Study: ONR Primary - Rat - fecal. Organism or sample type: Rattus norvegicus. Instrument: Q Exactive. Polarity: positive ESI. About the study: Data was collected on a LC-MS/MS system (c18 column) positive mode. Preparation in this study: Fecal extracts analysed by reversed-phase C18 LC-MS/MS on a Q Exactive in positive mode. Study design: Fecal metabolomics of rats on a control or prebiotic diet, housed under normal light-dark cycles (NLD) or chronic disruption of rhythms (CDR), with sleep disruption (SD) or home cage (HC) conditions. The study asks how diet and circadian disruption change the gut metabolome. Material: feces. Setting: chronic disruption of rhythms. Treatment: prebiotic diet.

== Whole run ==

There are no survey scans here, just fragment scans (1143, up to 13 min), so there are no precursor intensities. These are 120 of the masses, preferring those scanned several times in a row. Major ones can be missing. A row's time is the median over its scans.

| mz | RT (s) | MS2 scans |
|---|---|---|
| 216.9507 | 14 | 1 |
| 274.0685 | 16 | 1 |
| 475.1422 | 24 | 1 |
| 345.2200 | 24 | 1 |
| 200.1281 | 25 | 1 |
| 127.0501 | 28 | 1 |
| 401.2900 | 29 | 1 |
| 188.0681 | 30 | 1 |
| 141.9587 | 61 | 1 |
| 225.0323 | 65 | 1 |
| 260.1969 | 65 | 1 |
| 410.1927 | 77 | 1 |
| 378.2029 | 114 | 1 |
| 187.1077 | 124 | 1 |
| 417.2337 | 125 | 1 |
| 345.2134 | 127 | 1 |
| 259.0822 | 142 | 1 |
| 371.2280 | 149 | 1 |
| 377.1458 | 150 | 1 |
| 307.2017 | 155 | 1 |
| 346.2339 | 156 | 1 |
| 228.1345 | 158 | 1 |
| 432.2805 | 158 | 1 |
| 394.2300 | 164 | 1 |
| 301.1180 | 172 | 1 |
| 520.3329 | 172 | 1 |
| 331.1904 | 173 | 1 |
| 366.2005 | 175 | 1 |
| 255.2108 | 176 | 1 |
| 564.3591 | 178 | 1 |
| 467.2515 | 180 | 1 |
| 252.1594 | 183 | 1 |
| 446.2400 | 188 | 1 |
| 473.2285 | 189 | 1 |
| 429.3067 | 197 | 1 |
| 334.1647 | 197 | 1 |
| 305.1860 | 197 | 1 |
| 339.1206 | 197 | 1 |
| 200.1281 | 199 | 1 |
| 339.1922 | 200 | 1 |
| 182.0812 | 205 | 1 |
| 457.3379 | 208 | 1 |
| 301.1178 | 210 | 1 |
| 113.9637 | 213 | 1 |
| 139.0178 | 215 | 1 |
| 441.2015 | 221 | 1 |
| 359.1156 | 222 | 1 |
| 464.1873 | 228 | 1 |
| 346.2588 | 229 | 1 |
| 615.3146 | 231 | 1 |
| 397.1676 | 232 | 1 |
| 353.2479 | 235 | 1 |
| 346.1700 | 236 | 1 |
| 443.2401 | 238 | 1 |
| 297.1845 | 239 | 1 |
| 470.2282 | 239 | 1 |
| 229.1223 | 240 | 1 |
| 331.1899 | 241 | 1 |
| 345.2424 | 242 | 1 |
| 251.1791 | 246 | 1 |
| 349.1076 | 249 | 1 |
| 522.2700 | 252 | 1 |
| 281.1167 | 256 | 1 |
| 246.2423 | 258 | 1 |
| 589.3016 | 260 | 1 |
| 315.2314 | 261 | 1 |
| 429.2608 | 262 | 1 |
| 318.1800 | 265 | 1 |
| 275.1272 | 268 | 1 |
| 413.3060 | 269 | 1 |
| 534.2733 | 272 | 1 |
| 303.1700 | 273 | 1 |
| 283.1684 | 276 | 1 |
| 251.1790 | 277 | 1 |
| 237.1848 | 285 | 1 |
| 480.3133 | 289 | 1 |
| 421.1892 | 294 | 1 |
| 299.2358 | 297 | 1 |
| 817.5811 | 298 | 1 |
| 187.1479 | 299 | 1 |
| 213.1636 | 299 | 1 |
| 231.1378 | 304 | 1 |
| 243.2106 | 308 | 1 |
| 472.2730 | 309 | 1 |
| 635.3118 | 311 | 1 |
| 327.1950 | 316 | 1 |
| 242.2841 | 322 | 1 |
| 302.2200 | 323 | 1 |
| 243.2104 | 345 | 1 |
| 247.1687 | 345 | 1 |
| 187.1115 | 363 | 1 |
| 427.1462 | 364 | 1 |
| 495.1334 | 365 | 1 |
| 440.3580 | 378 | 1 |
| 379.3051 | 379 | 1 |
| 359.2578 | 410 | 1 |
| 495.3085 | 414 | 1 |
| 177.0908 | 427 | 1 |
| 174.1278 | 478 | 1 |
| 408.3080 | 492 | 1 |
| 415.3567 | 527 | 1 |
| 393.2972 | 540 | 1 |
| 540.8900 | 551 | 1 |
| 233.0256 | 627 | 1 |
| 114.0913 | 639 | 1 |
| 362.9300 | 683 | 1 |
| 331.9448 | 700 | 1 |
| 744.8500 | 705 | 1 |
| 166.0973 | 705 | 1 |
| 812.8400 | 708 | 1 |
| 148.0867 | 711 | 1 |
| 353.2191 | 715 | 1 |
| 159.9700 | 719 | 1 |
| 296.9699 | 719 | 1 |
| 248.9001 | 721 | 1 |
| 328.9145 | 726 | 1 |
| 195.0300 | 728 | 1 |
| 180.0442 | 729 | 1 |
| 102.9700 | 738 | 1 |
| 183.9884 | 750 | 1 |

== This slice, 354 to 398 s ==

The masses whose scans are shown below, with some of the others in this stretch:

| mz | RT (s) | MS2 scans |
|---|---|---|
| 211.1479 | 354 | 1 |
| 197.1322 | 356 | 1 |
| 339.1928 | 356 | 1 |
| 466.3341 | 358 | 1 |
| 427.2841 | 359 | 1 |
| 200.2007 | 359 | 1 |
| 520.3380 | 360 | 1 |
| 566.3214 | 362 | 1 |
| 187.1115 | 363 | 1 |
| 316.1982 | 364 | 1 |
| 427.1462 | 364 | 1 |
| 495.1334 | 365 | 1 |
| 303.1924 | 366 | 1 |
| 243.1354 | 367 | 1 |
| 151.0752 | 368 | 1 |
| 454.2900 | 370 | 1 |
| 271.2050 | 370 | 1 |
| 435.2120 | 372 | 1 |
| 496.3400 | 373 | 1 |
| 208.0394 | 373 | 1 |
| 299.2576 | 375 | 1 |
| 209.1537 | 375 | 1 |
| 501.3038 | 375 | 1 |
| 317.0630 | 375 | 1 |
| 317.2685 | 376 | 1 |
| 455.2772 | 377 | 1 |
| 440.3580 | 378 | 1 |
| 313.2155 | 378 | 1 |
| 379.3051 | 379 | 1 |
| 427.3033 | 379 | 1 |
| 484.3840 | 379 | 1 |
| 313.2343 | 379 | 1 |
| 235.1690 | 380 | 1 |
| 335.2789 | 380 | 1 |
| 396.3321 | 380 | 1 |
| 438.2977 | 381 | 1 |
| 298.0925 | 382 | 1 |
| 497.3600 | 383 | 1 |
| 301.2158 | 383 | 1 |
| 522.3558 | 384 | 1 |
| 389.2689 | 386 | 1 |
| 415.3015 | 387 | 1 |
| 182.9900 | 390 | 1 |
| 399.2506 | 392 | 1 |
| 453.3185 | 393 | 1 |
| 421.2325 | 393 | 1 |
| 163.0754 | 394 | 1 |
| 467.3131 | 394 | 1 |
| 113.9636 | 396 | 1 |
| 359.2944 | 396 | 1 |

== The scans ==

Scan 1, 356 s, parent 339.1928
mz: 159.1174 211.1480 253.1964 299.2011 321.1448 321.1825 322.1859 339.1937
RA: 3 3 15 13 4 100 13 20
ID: Ion C20H28NaO3+, likely [M+Na]+ of C20H28O3; structure open.
Candidates for C20H28O3 [M+Na]+, with the chance of each:
  CC(C)(O)c1ccc2c(c1)CCC1C(C)(C(=O)O)CCCC21C 47%
  CC(C)c1ccc2c(c1)C(O)CC1C(C)(C(=O)O)CCCC21C 10%
  other 43%
Annotated peaks:
  m/z 339.1937 C20H28NaO3+ (precursor)
  m/z 321.1825 C20H26NaO2+ (loss of H2O)
  m/z 299.2011 C20H27O2+ (loss of HNaO)

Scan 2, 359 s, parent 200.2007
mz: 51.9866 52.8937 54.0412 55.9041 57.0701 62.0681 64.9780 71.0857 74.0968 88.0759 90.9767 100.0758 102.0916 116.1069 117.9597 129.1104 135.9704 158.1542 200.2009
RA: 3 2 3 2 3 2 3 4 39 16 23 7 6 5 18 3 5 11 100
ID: Ion C12H26NO+, likely [M+H]+ of C12H25NO; structure open.
Candidates for C12H25NO [M+H]+, with the chance of each:
  N,N-diethyloctanamide, CCCCCCCC(=O)N(CC)CC 34%
  N-methyl-N-propyloctanamide, CCCCCCCC(=O)N(C)CCC 8%
  Dodecanamide, CCCCCCCCCCCC(N)=O 3%
  other 55%
Annotated peaks:
  m/z 200.2009 C12H26NO+ (precursor)
  m/z 158.1542 C9H20NO+ (loss of C3H6)
  m/z 116.1069 C6H14NO+ (loss of C6H12)
  m/z 102.0916 C5H12NO+ (loss of C7H14)
  m/z 100.0758 C5H10NO+
  m/z 88.0759 C4H10NO+
  m/z 74.0968 C4H12N+
  m/z 71.0857 C5H11+
  m/z 57.0701 C4H9+

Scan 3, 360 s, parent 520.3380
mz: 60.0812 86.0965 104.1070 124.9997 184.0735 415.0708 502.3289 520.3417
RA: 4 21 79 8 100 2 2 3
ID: Fragments are those of a lysophosphatidylcholine. Mass fits LPC 18:2, C26H50NO7P, as [M+H]+.
Annotated peaks:
  m/z 520.3417 C26H51NO7P+ (precursor)
  m/z 184.0735 C5H15NO4P+
  m/z 124.9997 C2H6O4P+
  m/z 104.1070 C5H14NO+
  m/z 86.0965 C5H12N+

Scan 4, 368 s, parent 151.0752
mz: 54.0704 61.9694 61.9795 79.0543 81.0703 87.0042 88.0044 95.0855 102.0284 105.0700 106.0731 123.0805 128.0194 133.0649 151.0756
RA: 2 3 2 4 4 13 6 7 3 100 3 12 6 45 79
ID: Ion C9H11O2+, likely [M+H]+ of C9H10O2; structure open.
Annotated peaks:
  m/z 151.0756 C9H11O2+ (precursor)
  m/z 133.0649 C9H9O+ (loss of H2O)
  m/z 123.0805 C8H11O+ (loss of CO)
  m/z 105.0700 C8H9+ (loss of CH2O2)
  m/z 95.0855 C7H11+ (loss of C2O2)

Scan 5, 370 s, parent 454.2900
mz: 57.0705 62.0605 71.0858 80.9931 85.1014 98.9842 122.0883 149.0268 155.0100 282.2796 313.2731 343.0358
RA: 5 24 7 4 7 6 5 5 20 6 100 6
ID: Lipid LPE 16:0 (C21H44NO7P, [M+H]+); chains and positions are not fixed.
Annotated peaks:
  m/z 313.2731 C19H37O3+
  m/z 282.2796 C18H36NO+
  m/z 155.0100 C3H8O5P+
  m/z 98.9842 H4O4P+
  m/z 85.1014 C6H13+
  m/z 71.0858 C5H11+
  m/z 62.0605 C2H8NO+
  m/z 57.0705 C4H9+

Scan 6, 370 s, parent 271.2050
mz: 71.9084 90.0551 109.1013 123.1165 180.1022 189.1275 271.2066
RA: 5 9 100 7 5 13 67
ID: Ion formula C19H27O+; adduct and structure open.
Annotated peaks:
  m/z 271.2066 C19H27O+ (precursor)
  m/z 189.1275 C13H17O+ (loss of C6H10)
  m/z 123.1165 C9H15+
  m/z 109.1013 C8H13+

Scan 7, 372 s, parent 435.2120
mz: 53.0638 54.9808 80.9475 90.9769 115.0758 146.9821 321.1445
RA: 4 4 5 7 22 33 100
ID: Ion C18H37NaO8P+, likely [M+Na]+ of C18H37O8P; structure open. Likely class: Organic phosphoric acids and derivatives.
Candidates for C18H37O8P [M+Na]+, with the chance of each:
  bis(2-butoxyethyl) 2-(4-oxobutoxy)ethyl phosphate, CCCCOCCOP(=O)(OCCOCCCC)OCCOCCCC=O 11%
  CCCCOCCOP(=O)(OCCOCCCC)OCCOC(=O)CCC (in silico) 8%
  CCCCOCCOP(=O)(OCCOCCCC)OCCOC(=O)C(C)C (in silico) 3%
  other 78%
Annotated peaks:
  m/z 321.1445 C12H27NaO6P+
  m/z 146.9821 C2H5NaO4P+
  m/z 115.0758 C6H11O2+

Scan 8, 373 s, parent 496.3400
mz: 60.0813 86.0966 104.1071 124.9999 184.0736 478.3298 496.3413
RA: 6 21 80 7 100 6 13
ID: [M+H]+ of LPC 16:0, C24H50NO7P (rule-based lipid annotation).
Annotated peaks:
  m/z 496.3413 C24H51NO7P+ (precursor)
  m/z 478.3298 C24H49NO6P+ (loss of H2O)
  m/z 184.0736 C5H15NO4P+
  m/z 124.9999 C2H6O4P+
  m/z 104.1071 C5H14NO+
  m/z 86.0966 C5H12N+
  m/z 60.0813 C3H10N+

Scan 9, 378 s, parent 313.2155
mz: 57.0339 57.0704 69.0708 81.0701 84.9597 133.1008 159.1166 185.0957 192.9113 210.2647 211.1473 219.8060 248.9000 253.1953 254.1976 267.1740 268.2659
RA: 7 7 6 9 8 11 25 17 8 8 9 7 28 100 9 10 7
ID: Ion formula C21H29O2+; adduct and structure open.
Annotated peaks:
  m/z 267.1740 C19H23O+ (loss of C2H6O)
  m/z 253.1953 C19H25+ (loss of C2H4O2)
  m/z 185.0957 C13H13O+
  m/z 159.1166 C12H15+
  m/z 133.1008 C10H13+
  m/z 81.0701 C6H9+
  m/z 69.0708 C5H9+
  m/z 57.0704 C4H9+
  m/z 57.0339 C3H5O+

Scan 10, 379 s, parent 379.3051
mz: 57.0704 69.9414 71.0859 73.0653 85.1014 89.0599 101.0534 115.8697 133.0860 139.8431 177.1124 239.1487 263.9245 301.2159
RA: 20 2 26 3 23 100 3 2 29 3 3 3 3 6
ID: Ion formula C20H43O6+; adduct and structure open. Likely class: Organooxygen compounds.
Annotated peaks:
  m/z 133.0860 C6H13O3+
  m/z 89.0599 C4H9O2+
  m/z 85.1014 C6H13+
  m/z 71.0859 C5H11+
  m/z 57.0704 C4H9+

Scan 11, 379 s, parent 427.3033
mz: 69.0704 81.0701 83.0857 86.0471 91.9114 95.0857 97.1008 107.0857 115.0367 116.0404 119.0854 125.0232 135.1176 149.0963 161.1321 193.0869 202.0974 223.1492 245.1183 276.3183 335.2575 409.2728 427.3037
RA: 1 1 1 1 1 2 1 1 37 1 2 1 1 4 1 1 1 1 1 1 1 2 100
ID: Ion C22H44NaO6+, likely [M+Na]+ of C22H44O6; structure open.
Annotated peaks:
  m/z 427.3037 C22H44NaO6+ (precursor)
  m/z 149.0963 C10H13O+
  m/z 119.0854 C9H11+
  m/z 115.0367 C3H8NaO3+
  m/z 95.0857 C7H11+

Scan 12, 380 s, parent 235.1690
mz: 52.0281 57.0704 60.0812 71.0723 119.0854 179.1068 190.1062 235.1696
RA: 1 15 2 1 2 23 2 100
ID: Ion C15H23O2+, likely [M+H]+ of C15H22O2; structure open.
Candidates for C15H22O2 [M+H]+, with the chance of each:
  3,5-Ditert-butyl-4-hydroxybenzaldehyde, CC(C)(C)c1cc(C=O)cc(C(C)(C)C)c1O 47%
  3,5-Di-tert-butylsalicylaldehyde, CC(C)(C)c1cc(C=O)c(O)c(C(C)(C)C)c1 9%
  butan-2-yl 4-tert-butylbenzoate, CCC(C)OC(=O)c1ccc(C(C)(C)C)cc1 5%
  2-methylpropyl 4-butylbenzoate, CCCCc1ccc(C(=O)OCC(C)C)cc1 3%
  other 36%
Annotated peaks:
  m/z 235.1696 C15H23O2+ (precursor)
  m/z 179.1068 C11H15O2+ (loss of C4H8)
  m/z 119.0854 C9H11+
  m/z 57.0704 C4H9+

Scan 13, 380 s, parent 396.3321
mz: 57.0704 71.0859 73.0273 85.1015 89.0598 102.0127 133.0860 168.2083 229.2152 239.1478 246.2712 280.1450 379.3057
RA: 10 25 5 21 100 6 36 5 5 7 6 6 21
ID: [M+NH4]+ of C20H42O6; a weak lead is 2-[2-[2-[2-(2-decoxyethoxy)ethoxy]ethoxy]ethoxy]ethanol, CCCCCCCCCCOCCOCCOCCOCCOCCO or something close to it. Likely class: Organooxygen compounds.
Annotated peaks:
  m/z 379.3057 C20H43O6+ (loss of NH3)
  m/z 133.0860 C6H13O3+
  m/z 89.0598 C4H9O2+
  m/z 85.1015 C6H13+
  m/z 71.0859 C5H11+
  m/z 57.0704 C4H9+

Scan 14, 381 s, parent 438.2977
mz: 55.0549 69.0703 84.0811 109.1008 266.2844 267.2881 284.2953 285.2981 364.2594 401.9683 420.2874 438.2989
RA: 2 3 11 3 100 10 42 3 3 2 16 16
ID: [M+H]+ of LPE O-16:1, C21H44NO6P; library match, given at the level the spectrum supports. Double-bond position and branching are not determined.
Annotated peaks:
  m/z 438.2989 C21H45NO6P+ (precursor)
  m/z 420.2874 C21H43NO5P+ (loss of H2O)
  m/z 284.2953 C18H38NO+
  m/z 266.2844 C18H36N+
  m/z 84.0811 C5H10N+

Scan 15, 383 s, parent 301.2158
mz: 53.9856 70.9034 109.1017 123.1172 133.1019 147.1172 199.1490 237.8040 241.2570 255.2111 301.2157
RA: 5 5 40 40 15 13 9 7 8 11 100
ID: Ion formula C20H29O2+; adduct and structure open. Likely class: Prenol lipids.
Annotated peaks:
  m/z 301.2157 C20H29O2+ (precursor)
  m/z 255.2111 C19H27+ (loss of CH2O2)
  m/z 199.1490 C15H19+
  m/z 147.1172 C11H15+
  m/z 133.1019 C10H13+
  m/z 123.1172 C9H15+
  m/z 109.1017 C8H13+

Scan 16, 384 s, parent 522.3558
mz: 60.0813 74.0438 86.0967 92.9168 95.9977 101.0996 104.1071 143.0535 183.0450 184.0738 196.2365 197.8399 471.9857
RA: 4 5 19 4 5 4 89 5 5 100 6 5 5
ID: lysophosphatidylcholine; LPC 18:1; C26H52NO7P; [M+H]+. The chain is known only by its carbons and double bonds.
Annotated peaks:
  m/z 184.0738 C5H15NO4P+
  m/z 183.0450 C12H7O2+
  m/z 104.1071 C5H14NO+
  m/z 86.0967 C5H12N+

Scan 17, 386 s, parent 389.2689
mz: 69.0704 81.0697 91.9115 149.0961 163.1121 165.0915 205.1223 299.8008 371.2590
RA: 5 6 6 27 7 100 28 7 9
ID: Ion formula C24H37O4+; adduct and structure open.
Annotated peaks:
  m/z 371.2590 C24H35O3+ (loss of H2O)
  m/z 205.1223 C13H17O2+
  m/z 165.0915 C10H13O2+
  m/z 163.1121 C11H15O+
  m/z 149.0961 C10H13O+
  m/z 81.0697 C6H9+
  m/z 69.0704 C5H9+

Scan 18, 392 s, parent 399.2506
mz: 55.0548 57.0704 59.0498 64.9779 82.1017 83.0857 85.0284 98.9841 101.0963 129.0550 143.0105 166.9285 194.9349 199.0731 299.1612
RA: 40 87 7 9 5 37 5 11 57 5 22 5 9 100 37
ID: Ion formula C18H40O7P+; adduct and structure open. Likely class: Organic phosphoric acids and derivatives.
Annotated peaks:
  m/z 299.1612 C12H28O6P+
  m/z 199.0731 C6H16O5P+
  m/z 143.0105 C2H8O5P+
  m/z 129.0550 C6H9O3+
  m/z 101.0963 C6H13O+
  m/z 98.9841 H4O4P+
  m/z 85.0284 C4H5O2+
  m/z 83.0857 C6H11+
  m/z 59.0498 C3H7O+
  m/z 57.0704 C4H9+
  m/z 55.0548 C4H7+

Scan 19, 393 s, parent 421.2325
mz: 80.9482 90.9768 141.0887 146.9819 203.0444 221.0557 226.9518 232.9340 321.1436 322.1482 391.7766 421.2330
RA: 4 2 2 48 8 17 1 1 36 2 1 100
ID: Ion C18H39NaO7P+, likely [M+Na]+ of C18H39O7P; structure open.
Candidates for C18H39O7P [M+Na]+, with the chance of each:
  Tri(butoxyethyl)phosphate, CCCCOCCOP(=O)(OCCOCCCC)OCCOCCCC 17%
  other 83%
Annotated peaks:
  m/z 421.2330 C18H39NaO7P+ (precursor)
  m/z 321.1436 C12H27NaO6P+
  m/z 221.0557 C6H15NaO5P+
  m/z 203.0444 C6H13NaO4P+
  m/z 146.9819 C2H5NaO4P+

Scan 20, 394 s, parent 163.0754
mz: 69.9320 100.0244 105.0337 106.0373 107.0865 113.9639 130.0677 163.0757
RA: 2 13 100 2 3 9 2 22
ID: Ion formula C10H11O2+; adduct and structure open.
Candidates for C10H10O2 [M+H]+, with the chance of each:
  Benzoylacetone, CC(=O)CC(=O)c1ccccc1 41%
  Allyl benzoate, C=CCOC(=O)c1ccccc1 10%
  other 49%
Annotated peaks:
  m/z 163.0757 C10H11O2+ (precursor)
  m/z 105.0337 C7H5O+ (loss of C3H6O)

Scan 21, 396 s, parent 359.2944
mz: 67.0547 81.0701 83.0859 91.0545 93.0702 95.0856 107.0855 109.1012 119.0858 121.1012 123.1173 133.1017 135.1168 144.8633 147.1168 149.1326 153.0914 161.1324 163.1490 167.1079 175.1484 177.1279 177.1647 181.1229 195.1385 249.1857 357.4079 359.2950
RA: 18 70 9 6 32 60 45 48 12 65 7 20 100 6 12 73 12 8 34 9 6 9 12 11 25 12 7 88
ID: Putatively Lithocholic acid (C24H40O3, [M+H-H2O]+): CC(CCC(=O)O)C1CCC2C3CCC4CC(O)CCC4(C)C3CCC12C.
Annotated peaks:
  m/z 359.2950 C24H39O2+ (precursor)
  m/z 249.1857 C16H25O2+
  m/z 195.1385 C12H19O2+
  m/z 181.1229 C11H17O2+
  m/z 177.1647 C13H21+
  m/z 177.1279 C12H17O+
  m/z 175.1484 C13H19+
  m/z 163.1490 C12H19+
  m/z 161.1324 C12H17+
  m/z 153.0914 C9H13O2+
  m/z 149.1326 C11H17+
  m/z 147.1168 C11H15+
  m/z 135.1168 C10H15+
  m/z 133.1017 C10H13+
  m/z 123.1173 C9H15+
  m/z 121.1012 C9H13+
  m/z 119.0858 C9H11+
  m/z 109.1012 C8H13+
  m/z 107.0855 C8H11+
  m/z 95.0856 C7H11+
  m/z 93.0702 C7H9+
  m/z 83.0859 C6H11+
  m/z 81.0701 C6H9+
  m/z 67.0547 C5H7+

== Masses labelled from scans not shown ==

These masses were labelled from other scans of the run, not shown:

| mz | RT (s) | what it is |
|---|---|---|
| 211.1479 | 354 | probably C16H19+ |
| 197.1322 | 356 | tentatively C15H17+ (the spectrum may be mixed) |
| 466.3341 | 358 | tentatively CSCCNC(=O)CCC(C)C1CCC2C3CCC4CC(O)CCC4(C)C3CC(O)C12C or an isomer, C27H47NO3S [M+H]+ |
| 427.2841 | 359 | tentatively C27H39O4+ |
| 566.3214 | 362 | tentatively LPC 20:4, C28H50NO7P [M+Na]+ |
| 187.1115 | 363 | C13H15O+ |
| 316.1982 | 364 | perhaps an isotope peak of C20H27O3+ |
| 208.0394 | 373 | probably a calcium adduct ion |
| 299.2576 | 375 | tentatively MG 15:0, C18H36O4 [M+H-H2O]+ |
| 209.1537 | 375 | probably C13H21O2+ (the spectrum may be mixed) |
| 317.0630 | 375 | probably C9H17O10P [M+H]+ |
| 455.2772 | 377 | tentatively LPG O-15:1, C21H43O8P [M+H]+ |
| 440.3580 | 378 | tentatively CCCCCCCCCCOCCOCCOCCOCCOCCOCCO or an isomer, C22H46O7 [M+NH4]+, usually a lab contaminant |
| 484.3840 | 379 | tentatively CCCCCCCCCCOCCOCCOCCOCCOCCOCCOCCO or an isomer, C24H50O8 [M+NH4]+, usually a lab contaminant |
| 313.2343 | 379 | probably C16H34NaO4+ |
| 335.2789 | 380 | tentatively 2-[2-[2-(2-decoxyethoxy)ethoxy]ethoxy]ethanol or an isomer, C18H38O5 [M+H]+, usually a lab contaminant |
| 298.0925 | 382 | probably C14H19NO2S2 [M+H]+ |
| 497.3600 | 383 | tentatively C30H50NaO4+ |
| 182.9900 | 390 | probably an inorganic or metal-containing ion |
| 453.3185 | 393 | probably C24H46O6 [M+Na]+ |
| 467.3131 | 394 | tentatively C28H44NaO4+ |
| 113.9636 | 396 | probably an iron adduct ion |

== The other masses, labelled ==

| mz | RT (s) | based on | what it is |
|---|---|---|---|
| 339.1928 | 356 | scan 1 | probably C20H28O3 [M+Na]+ |
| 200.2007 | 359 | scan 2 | probably C12H25NO [M+H]+ |
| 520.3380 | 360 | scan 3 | LPC 18:2, C26H50NO7P [M+H]+ |
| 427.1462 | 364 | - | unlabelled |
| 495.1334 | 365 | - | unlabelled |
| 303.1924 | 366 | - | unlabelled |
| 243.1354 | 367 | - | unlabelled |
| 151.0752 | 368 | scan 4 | probably C9H10O2 [M+H]+ |
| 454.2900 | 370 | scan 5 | LPE 16:0, C21H44NO7P [M+H]+ |
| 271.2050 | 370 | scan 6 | C19H27O+ |
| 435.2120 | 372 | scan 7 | probably C18H37O8P [M+Na]+ |
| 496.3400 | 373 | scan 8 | LPC 16:0, C24H50NO7P [M+H]+ |
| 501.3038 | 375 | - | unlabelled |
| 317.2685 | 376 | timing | probably [M+H]+ of the molecule that gives 299.2576 (tentatively MG 15:0) |
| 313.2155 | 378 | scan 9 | C21H29O2+ |
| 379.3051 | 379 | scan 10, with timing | probably [M+H]+ of the molecule that gives 396.3321 (C20H42O6), usually a lab contaminant |
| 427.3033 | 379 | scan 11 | probably C22H44O6 [M+Na]+ |
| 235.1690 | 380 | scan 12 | probably C15H22O2 [M+H]+ |
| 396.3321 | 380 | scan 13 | tentatively 2-[2-[2-[2-(2-decoxyethoxy)ethoxy]ethoxy]ethoxy]ethanol or an isomer, C20H42O6 [M+NH4]+, usually a lab contaminant |
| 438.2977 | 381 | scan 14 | putatively LPE O-16:1, C21H44NO6P [M+H]+ |
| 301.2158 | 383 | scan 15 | C20H29O2+ |
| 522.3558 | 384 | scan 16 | LPC 18:1, C26H52NO7P [M+H]+ |
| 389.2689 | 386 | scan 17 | C24H37O4+ |
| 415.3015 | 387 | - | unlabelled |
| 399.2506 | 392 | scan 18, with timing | probably [M+H]+ of the molecule that gives 421.2325 (C18H39O7P) |
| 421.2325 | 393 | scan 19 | probably C18H39O7P [M+Na]+ |
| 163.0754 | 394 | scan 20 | C10H11O2+ |
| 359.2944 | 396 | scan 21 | putatively Lithocholic acid, C24H40O3 [M+H-H2O]+ |

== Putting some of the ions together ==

- At 375 s, 2 masses probably come from one molecule, tentatively MG 15:0 (C18H36O4): 299.2576 [M+H-H2O]+ and 317.2685 [M+H]+.
- At 380 s, 2 masses probably come from one molecule, tentatively 2-[2-[2-[2-(2-decoxyethoxy)ethoxy]ethoxy]ethoxy]ethanol or an isomer (C20H42O6), usually a lab contaminant: 396.3321 [M+NH4]+ and 379.3051 [M+H]+.
- At 393 s, 2 masses probably come from one molecule, C18H39O7P: 421.2325 [M+Na]+ and 399.2506 [M+H]+.